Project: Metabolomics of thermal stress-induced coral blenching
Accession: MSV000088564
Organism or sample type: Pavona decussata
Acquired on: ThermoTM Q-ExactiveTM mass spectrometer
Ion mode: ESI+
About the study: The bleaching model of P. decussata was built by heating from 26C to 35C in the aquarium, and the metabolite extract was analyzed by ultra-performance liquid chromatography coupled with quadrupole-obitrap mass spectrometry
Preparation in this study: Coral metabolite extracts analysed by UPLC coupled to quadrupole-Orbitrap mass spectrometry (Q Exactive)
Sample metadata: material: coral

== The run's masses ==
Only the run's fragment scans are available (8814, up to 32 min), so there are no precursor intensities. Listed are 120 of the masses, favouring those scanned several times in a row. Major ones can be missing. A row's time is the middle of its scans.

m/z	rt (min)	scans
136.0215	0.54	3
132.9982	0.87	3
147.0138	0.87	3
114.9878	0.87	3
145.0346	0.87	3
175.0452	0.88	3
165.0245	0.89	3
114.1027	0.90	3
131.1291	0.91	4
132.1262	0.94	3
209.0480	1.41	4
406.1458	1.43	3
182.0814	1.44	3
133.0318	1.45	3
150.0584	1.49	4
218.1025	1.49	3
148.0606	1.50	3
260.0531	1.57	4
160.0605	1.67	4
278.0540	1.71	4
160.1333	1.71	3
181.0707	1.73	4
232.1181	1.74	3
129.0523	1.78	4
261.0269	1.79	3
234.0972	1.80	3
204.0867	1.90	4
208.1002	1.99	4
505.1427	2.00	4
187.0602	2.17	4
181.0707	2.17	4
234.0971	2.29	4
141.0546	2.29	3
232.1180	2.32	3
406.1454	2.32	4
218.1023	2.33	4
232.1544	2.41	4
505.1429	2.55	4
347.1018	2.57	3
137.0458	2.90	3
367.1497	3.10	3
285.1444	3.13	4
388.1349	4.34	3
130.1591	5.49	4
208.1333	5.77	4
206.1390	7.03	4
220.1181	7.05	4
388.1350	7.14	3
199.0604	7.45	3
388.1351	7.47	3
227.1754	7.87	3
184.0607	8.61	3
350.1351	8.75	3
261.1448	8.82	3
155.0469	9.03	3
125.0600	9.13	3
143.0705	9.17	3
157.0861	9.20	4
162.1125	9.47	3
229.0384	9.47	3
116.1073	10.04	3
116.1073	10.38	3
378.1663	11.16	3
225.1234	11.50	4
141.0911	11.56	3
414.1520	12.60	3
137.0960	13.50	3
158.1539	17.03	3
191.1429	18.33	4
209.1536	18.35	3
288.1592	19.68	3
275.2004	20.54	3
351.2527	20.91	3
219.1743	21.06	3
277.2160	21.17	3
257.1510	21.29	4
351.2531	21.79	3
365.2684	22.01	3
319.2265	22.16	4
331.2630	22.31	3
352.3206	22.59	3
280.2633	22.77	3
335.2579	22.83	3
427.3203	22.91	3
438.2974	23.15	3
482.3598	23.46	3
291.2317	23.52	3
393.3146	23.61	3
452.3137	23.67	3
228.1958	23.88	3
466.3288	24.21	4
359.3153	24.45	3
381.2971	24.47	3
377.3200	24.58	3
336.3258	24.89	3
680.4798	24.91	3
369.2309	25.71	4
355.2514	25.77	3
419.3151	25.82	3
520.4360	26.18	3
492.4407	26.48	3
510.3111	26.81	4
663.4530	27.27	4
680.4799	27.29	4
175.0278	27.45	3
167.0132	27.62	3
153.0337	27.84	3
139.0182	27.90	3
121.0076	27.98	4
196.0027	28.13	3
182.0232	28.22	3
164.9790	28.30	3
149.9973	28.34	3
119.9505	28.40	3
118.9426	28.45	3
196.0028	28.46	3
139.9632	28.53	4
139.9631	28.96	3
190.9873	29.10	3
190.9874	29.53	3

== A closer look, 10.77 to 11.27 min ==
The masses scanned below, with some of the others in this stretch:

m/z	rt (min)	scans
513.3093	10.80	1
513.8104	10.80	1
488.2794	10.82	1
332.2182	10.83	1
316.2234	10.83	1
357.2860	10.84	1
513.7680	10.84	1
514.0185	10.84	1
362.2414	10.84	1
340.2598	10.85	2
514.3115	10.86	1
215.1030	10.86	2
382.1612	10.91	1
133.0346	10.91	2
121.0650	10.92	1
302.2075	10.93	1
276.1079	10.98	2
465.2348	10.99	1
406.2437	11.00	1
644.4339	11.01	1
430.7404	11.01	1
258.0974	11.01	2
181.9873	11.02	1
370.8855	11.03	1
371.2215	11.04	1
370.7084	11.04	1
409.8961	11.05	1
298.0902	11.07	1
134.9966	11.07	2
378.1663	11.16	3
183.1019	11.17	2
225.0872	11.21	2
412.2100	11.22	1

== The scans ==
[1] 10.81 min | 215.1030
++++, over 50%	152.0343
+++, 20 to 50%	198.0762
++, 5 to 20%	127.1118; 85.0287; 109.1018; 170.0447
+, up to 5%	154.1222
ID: Ion C9H15N2O4+, likely [M+NH4]+ of C9H11NO4; structure open.
Assigned peaks:
- m/z 198.0762 C9H12NO4+ (NH3 lost)
- m/z 170.0447 C7H8NO4+ (C2H7N lost)
- m/z 152.0343 C7H6NO3+
- m/z 127.1118 C8H15O+ (CN2O3 lost)
- m/z 109.1018 C8H13+
- m/z 85.0287 C4H5O2+

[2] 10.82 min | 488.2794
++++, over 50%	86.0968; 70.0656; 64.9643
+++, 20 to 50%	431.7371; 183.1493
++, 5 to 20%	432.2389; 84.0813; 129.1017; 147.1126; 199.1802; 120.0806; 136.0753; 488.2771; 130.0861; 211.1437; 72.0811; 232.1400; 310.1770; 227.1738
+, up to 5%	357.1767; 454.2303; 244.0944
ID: Low-mass fragments fit 147.1126 C6H15N2O2+, 130.0861 C6H12NO2+, 120.0806 C8H10N+, 86.0968 C5H12N+, 84.0813 C5H10N+, 72.0811 C4H10N+, 70.0656 C4H8N+.

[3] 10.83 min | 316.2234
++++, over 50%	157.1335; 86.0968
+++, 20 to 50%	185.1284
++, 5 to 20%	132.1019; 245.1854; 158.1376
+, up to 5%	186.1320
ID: Ion C15H30N3O4+, likely [M+H]+ of C15H29N3O4; structure open.
Possible structures for C15H29N3O4 [M+H]+ (probability):
- Ala-Ile-Ile, CCC(C)C(NC(=O)C(NC(=O)C(C)N)C(C)CC)C(=O)O, p=0.08
- Ala-Ile-Leu, CCC(C)C(NC(=O)C(C)N)C(=O)NC(CC(C)C)C(=O)O, p=0.06
- Ala-Leu-Ile, CCC(C)C(NC(=O)C(CC(C)C)NC(=O)C(C)N)C(=O)O, p=0.05
- Ala-Leu-Leu, CC(C)CC(NC(=O)C(CC(C)C)NC(=O)C(C)N)C(=O)O, p=0.03
- none of these, p=0.78
Assigned peaks:
- m/z 185.1284 C9H17N2O2+
- m/z 157.1335 C8H17N2O+
- m/z 132.1019 C6H14NO2+
- m/z 86.0968 C5H12N+

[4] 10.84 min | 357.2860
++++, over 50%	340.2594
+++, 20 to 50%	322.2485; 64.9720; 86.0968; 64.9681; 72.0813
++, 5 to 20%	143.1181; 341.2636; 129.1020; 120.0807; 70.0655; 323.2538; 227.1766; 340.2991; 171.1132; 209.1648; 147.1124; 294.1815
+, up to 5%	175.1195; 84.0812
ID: The ion is C18H37N4O3+.
Possible structures for C18H33N3O3 [M+NH4]+ (probability):
- O=C1CCCCCNC(=O)CCCCCNC(=O)CCCCCN1, p=0.10
- 3,6,9-tris(2-methylpropyl)-1,4,7-triazonane-2,5,8-trione, CC(C)CC1NC(=O)C(CC(C)C)NC(=O)C(CC(C)C)NC1=O (in silico), p=0.07
- none of these, p=0.83
Assigned peaks:
- m/z 340.2594 C18H34N3O3+ (NH3 lost)
- m/z 322.2485 C18H32N3O2+ (H2O + NH3 lost)
- m/z 227.1766 C12H23N2O2+
- m/z 209.1648 C12H21N2O+
- m/z 175.1195 C6H15N4O2+
- m/z 171.1132 C8H15N2O2+
- m/z 147.1124 C6H15N2O2+
- m/z 143.1181 C7H15N2O+
- m/z 129.1020 C6H13N2O+
- m/z 120.0807 C8H10N+
- m/z 86.0968 C5H12N+
- m/z 84.0812 C5H10N+
- m/z 72.0813 C4H10N+
- m/z 70.0655 C4H8N+

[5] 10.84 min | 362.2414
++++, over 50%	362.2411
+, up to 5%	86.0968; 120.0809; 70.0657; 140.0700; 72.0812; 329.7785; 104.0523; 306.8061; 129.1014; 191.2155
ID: The ion is C18H33N3NaO3+. Another ion of the same compound would help confirm this.
Assigned peaks:
- m/z 362.2411 C18H33N3NaO3+ (precursor)
- m/z 140.0700 C7H10NO2+
- m/z 120.0809 C8H10N+
- m/z 86.0968 C5H12N+
- m/z 72.0812 C4H10N+
- m/z 70.0657 C4H8N+

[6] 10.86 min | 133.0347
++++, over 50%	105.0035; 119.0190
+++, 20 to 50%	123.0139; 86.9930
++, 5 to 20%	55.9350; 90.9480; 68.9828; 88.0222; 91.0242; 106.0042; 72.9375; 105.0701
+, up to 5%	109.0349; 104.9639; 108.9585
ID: Reads as magnesium adduct ion (MgC3H9O4+).

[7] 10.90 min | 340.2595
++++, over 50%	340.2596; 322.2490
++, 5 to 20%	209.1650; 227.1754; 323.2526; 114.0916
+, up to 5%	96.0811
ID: [M+H]+ of C18H33N3O3, probably O=C1CCCCCNC(=O)CCCCCNC(=O)CCCCCN1.
Possible structures for C18H33N3O3 [M+H]+ (probability):
- O=C1CCCCCNC(=O)CCCCCNC(=O)CCCCCN1, p=0.75
- none of these, p=0.25
Assigned peaks:
- m/z 340.2596 C18H34N3O3+ (precursor)
- m/z 322.2490 C18H32N3O2+ (H2O lost)
- m/z 227.1754 C12H23N2O2+
- m/z 209.1650 C12H21N2O+
- m/z 114.0916 C6H12NO+
- m/z 96.0811 C6H10N+

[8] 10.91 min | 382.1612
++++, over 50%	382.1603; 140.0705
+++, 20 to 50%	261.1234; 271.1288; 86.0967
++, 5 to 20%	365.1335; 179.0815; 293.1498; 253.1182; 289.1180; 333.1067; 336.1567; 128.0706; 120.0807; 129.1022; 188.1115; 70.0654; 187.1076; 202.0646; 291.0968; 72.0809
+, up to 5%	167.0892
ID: Ion C17H24N3O7+, likely [M+H]+ of C17H23N3O7; structure open.
Assigned peaks:
- m/z 382.1603 C17H24N3O7+ (precursor)
- m/z 336.1567 C16H22N3O5+ (CH2O2 lost)
- m/z 293.1498 C15H21N2O4+ (C2H3NO3 lost)
- m/z 289.1180 C15H17N2O4+ (C2H7NO3 lost)
- m/z 271.1288 C12H19N2O5+
- m/z 261.1234 C14H17N2O3+
- m/z 253.1182 C12H17N2O4+
- m/z 202.0646 C15H8N+
- m/z 187.1076 C8H15N2O3+
- m/z 179.0815 C9H11N2O2+
- m/z 140.0705 C7H10NO2+
- m/z 129.1022 C6H13N2O+
- m/z 128.0706 C6H10NO2+
- m/z 120.0807 C8H10N+
- m/z 86.0967 C5H12N+
- m/z 72.0809 C4H10N+
- m/z 70.0654 C4H8N+

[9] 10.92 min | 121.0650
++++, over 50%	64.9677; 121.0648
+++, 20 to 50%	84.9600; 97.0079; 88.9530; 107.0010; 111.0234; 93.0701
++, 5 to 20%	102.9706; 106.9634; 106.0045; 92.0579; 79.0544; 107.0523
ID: The ion is C8H9O+. A better scan would help confirm this. Much of the strong signal is not assigned to this ion.

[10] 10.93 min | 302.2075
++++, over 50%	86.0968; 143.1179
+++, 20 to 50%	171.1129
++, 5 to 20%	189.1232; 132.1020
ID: Ion C14H28N3O4+, likely [M+H]+ of C14H27N3O4; structure open.
Possible structures for C14H27N3O4 [M+H]+ (probability):
- CC(C)CC(N)C(=O)NCC(=O)NC(CC(C)C)C(=O)O, p=0.13
- Leu-Gly-Ile, CCC(C)C(NC(=O)CNC(=O)C(N)CC(C)C)C(=O)O, p=0.08
- Ile-Gly-Leu, CCC(C)C(N)C(=O)NCC(=O)NC(CC(C)C)C(=O)O, p=0.07
- Ile-Gly-Ile, CCC(C)C(N)C(=O)NCC(=O)NC(C(=O)O)C(C)CC, p=0.05
- none of these, p=0.67
Assigned peaks:
- m/z 189.1232 C8H17N2O3+
- m/z 171.1129 C8H15N2O2+
- m/z 143.1179 C7H15N2O+
- m/z 132.1020 C6H14NO2+
- m/z 86.0968 C5H12N+

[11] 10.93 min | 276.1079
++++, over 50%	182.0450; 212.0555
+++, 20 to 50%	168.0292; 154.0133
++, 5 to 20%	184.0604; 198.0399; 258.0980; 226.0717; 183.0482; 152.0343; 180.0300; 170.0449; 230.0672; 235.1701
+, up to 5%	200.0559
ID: The ion is C11H18NO7+.
Assigned peaks:
- m/z 258.0980 C11H16NO6+ (H2O lost)
- m/z 230.0672 C9H12NO6+ (C2H6O lost)
- m/z 226.0717 C10H12NO5+
- m/z 212.0555 C9H10NO5+
- m/z 200.0559 C8H10NO5+ (C3H8O2 lost)
- m/z 198.0399 C8H8NO5+
- m/z 184.0604 C8H10NO4+ (C3H8O3 lost)
- m/z 182.0450 C8H8NO4+
- m/z 180.0300 C8H6NO4+
- m/z 170.0449 C7H8NO4+

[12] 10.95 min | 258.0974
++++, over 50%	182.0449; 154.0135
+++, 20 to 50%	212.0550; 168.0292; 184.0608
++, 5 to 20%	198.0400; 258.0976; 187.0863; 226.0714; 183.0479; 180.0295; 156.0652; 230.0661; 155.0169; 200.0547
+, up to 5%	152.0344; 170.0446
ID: Ion C11H16NO6+, likely [M+H]+ of C11H15NO6; structure open.
Assigned peaks:
- m/z 258.0976 C11H16NO6+ (precursor)
- m/z 230.0661 C9H12NO6+ (C2H4 lost)
- m/z 226.0714 C10H12NO5+ (CH4O lost)
- m/z 212.0550 C9H10NO5+ (C2H6O lost)
- m/z 198.0400 C8H8NO5+ (C3H8O lost)
- m/z 184.0608 C8H10NO4+ (C3H6O2 lost)
- m/z 182.0449 C8H8NO4+ (C3H8O2 lost)
- m/z 180.0295 C8H6NO4+
- m/z 170.0446 C7H8NO4+ (C4H8O2 lost)
- m/z 168.0292 C7H6NO4+ (C4H10O2 lost)
- m/z 156.0652 C7H10NO3+
- m/z 154.0135 C6H4NO4+
- m/z 152.0344 C7H6NO3+

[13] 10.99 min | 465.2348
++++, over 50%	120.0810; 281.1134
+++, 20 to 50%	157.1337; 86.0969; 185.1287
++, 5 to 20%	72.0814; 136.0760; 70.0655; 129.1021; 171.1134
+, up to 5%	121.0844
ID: Ion C22H33N4O7+, likely [M+H]+ of C22H32N4O7; structure open. Likely class: Polypeptides.
Possible structures for C22H32N4O7 [M+H]+ (probability):
- CC(C)CC(NC(=O)C(C)N)C(=O)NC(CC(=O)O)C(=O)NC(Cc1ccccc1)C(=O)O (in silico), p=0.14
- CCC(C)C(NC(=O)C(C)N)C(=O)NC(CC(=O)O)C(=O)NC(Cc1ccccc1)C(=O)O (in silico), p=0.03
- none of these, p=0.83
Assigned peaks:
- m/z 281.1134 C13H17N2O5+
- m/z 185.1287 C9H17N2O2+
- m/z 171.1134 C8H15N2O2+
- m/z 157.1337 C8H17N2O+
- m/z 136.0760 C8H10NO+
- m/z 129.1021 C6H13N2O+
- m/z 120.0810 C8H10N+
- m/z 86.0969 C5H12N+
- m/z 72.0814 C4H10N+
- m/z 70.0655 C4H8N+

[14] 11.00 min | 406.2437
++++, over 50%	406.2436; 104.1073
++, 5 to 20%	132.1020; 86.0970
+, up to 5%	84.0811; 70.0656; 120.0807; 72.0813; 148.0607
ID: Low-mass fragments fit 132.1020 C6H14NO2+, 120.0807 C8H10N+, 104.1073 C5H14NO+, 86.0970 C5H12N+, 84.0811 C5H10N+, 72.0813 C4H10N+, 70.0656 C4H8N+. Candidate ion formulas, none certain: C19H36NO8+, score 0.85.

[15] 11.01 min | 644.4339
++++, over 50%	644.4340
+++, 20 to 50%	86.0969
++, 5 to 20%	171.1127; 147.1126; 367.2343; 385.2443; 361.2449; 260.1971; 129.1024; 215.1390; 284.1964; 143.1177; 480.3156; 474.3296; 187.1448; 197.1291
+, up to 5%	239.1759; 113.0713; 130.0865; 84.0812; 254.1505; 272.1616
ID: Ion C30H58N7O8+, likely [M+H]+ of C30H57N7O8; structure open.
Assigned peaks:
- m/z 644.4340 C30H58N7O8+ (precursor)
- m/z 480.3156 C19H42N7O7+
- m/z 474.3296 C22H44N5O6+
- m/z 385.2443 C18H33N4O5+
- m/z 361.2449 C16H33N4O5+
- m/z 260.1971 C12H26N3O3+
- m/z 254.1505 C12H20N3O3+
- m/z 239.1759 C13H23N2O2+
- m/z 215.1390 C10H19N2O3+
- m/z 197.1291 C10H17N2O2+
- m/z 187.1448 C9H19N2O2+
- m/z 171.1127 C8H15N2O2+
- m/z 147.1126 C6H15N2O2+
- m/z 143.1177 C7H15N2O+
- m/z 130.0865 C6H12NO2+
- m/z 129.1024 C6H13N2O+
- m/z 113.0713 C5H9N2O+
- m/z 86.0969 C5H12N+
- m/z 84.0812 C5H10N+

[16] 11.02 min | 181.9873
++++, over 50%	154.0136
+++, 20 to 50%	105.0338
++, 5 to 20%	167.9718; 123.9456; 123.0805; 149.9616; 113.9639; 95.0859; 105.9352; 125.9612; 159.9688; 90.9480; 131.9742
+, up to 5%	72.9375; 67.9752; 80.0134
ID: Reads as inorganic or metal-containing ion.

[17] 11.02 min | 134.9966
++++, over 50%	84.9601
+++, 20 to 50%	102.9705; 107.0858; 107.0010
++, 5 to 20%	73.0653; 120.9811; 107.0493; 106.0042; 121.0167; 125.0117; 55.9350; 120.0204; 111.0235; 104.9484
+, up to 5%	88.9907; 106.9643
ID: Reads as metal adduct ion.

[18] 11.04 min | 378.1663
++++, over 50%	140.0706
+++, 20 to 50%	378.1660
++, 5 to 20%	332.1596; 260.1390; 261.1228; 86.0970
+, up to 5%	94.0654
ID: Ion C18H24N3O6+, likely [M+H]+ of C18H23N3O6; structure open.
Assigned peaks:
- m/z 378.1660 C18H24N3O6+ (precursor)
- m/z 260.1390 C14H18N3O2+
- m/z 140.0706 C7H10NO2+
- m/z 94.0654 C6H8N+
- m/z 86.0970 C5H12N+

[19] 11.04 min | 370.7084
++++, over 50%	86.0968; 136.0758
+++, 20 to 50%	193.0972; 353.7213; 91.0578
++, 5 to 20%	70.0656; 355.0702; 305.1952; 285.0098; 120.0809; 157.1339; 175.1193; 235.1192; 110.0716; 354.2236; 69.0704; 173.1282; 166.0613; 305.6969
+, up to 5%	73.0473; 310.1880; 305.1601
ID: Low-mass fragments fit 157.1339 C8H17N2O+, 136.0758 C8H10NO+, 120.0809 C8H10N+, 110.0716 C5H8N3+, 86.0968 C5H12N+, 70.0656 C4H8N+, 69.0704 C5H9+.

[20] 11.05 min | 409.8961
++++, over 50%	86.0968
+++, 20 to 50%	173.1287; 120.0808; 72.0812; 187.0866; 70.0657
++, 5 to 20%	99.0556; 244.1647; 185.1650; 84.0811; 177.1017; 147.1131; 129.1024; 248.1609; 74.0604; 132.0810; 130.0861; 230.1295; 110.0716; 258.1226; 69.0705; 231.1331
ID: Low-mass fragments fit 173.1287 C8H17N2O2+, 147.1131 C6H15N2O2+, 132.0810 C9H10N+, 129.1024 C6H13N2O+, 120.0808 C8H10N+, 110.0716 C5H8N3+, 99.0556 C4H7N2O+, 86.0968 C5H12N+, 84.0811 C5H10N+, 74.0604 C3H8NO+, 72.0812 C4H10N+, 70.0657 C4H8N+, 69.0705 C5H9+.

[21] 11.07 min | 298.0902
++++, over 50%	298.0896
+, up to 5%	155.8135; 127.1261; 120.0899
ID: The ion is C11H17NNaO7+. Another ion of the same compound would help confirm this.

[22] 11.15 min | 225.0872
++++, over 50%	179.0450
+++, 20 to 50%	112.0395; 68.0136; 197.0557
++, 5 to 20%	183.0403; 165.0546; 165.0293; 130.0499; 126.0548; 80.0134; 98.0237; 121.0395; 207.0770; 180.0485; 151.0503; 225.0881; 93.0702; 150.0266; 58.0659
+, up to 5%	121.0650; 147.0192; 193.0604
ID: Ion C10H13N2O4+, likely [M+H]+ of C10H12N2O4; structure open.
Assigned peaks:
- m/z 225.0881 C10H13N2O4+ (precursor)
- m/z 207.0770 C10H11N2O3+ (H2O lost)
- m/z 197.0557 C8H9N2O4+ (C2H4 lost)
- m/z 193.0604 C9H9N2O3+ (CH4O lost)
- m/z 183.0403 C7H7N2O4+ (C3H6 lost)
- m/z 179.0450 C8H7N2O3+ (C2H6O lost)
- m/z 165.0546 C9H9O3+ (CH4N2O lost)
- m/z 165.0293 C7H5N2O3+ (C3H8O lost)
- m/z 151.0503 C7H7N2O2+ (C3H6O2 lost)
- m/z 130.0499 C5H8NO3+ (C5H5NO lost)
- m/z 126.0548 C6H8NO2+ (C4H5NO2 lost)
- m/z 121.0650 C8H9O+
- m/z 121.0395 C6H5N2O+
- m/z 112.0395 C5H6NO2+
- m/z 98.0237 C4H4NO2+
- m/z 93.0702 C7H9+
- m/z 80.0134 C4H2NO+
- m/z 68.0136 C3H2NO+
- m/z 58.0659 C3H8N+

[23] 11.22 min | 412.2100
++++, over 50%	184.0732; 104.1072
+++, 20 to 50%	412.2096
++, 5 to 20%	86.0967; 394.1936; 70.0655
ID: Ion C17H35NO8P+, likely [M+H]+ of C17H34NO8P; structure open.
Assigned peaks:
- m/z 412.2096 C17H35NO8P+ (precursor)
- m/z 184.0732 C5H15NO4P+
- m/z 104.1072 C5H14NO+
- m/z 86.0967 C5H12N+
- m/z 70.0655 C4H8N+

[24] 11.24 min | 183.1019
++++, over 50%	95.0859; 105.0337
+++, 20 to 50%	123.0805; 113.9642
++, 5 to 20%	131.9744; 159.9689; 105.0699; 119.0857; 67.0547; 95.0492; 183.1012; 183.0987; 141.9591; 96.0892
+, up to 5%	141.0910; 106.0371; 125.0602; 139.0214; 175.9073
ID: The ion is C10H15O3+.
Possible structures for C10H14O3 [M+H]+ (probability):
- 3-oxaspiro[5.5]undecane-2,4-dione, O=C1CC2(CCCCC2)CC(=O)O1, p=0.24
- none of these, p=0.76
Assigned peaks:
- m/z 183.1012 C10H15O3+ (precursor)
- m/z 141.0910 C8H13O2+ (C2H2O lost)
- m/z 125.0602 C7H9O2+ (C3H6O lost)
- m/z 123.0805 C8H11O+ (C2H4O2 lost)
- m/z 119.0857 C9H11+ (CH2O2 + H2O lost)
- m/z 105.0699 C8H9+ (C2H6O3 lost)
- m/z 105.0337 C7H5O+
- m/z 95.0859 C7H11+ (C3H4O3 lost)
- m/z 95.0492 C6H7O+ (C4H8O2 lost)
- m/z 67.0547 C5H7+

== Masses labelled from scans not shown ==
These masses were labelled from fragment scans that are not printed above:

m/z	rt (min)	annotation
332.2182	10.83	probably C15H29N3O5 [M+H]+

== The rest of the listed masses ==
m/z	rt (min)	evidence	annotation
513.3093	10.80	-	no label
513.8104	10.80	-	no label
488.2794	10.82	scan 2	no label
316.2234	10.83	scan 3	probably C15H29N3O4 [M+H]+
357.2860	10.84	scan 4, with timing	probably [M+NH4]+ of the molecule that gives 340.2598 (likely O=C1CCCCCNC(=O)CCCCCNC(=O)CCCCCN1), usually a lab contaminant
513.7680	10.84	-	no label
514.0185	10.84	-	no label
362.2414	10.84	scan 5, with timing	probably [M+Na]+ of the molecule that gives 340.2598 (likely O=C1CCCCCNC(=O)CCCCCNC(=O)CCCCCN1), usually a lab contaminant
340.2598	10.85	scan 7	likely O=C1CCCCCNC(=O)CCCCCNC(=O)CCCCCN1, C18H33N3O3 [M+H]+, usually a lab contaminant
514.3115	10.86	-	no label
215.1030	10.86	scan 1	probably C9H11NO4 [M+NH4]+
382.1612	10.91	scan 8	probably C17H23N3O7 [M+H]+
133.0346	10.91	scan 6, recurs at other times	probably a magnesium adduct ion (perhaps background, or a peak's tail)
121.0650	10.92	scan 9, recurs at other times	probably C8H9O+ (the spectrum may be mixed) (perhaps background, or a peak's tail)
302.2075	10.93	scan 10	probably C14H27N3O4 [M+H]+
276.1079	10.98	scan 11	C11H18NO7+
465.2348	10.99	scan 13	probably C22H32N4O7 [M+H]+
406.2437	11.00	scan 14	no label
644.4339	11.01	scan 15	probably C30H57N7O8 [M+H]+
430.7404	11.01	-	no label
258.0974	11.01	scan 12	probably C11H15NO6 [M+H]+
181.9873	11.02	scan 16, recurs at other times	probably an inorganic or metal-containing ion (perhaps background, or a peak's tail)
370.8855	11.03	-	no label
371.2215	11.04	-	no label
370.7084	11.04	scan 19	no label
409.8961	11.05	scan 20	no label
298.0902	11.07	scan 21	probably C11H17NNaO7+
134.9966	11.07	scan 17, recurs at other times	probably a metal adduct ion (perhaps background, or a peak's tail)
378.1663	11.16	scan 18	probably C18H23N3O6 [M+H]+
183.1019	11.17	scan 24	C10H15O3+
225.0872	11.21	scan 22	probably C10H12N2O4 [M+H]+
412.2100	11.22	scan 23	probably C17H34NO8P [M+H]+

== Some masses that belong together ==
- At 10.85 min, 3 masses probably come from one molecule, likely O=C1CCCCCNC(=O)CCCCCNC(=O)CCCCCN1 (C18H33N3O3), usually a lab contaminant: 340.2598 [M+H]+, 362.2414 [M+Na]+ and 357.2860 [M+NH4]+.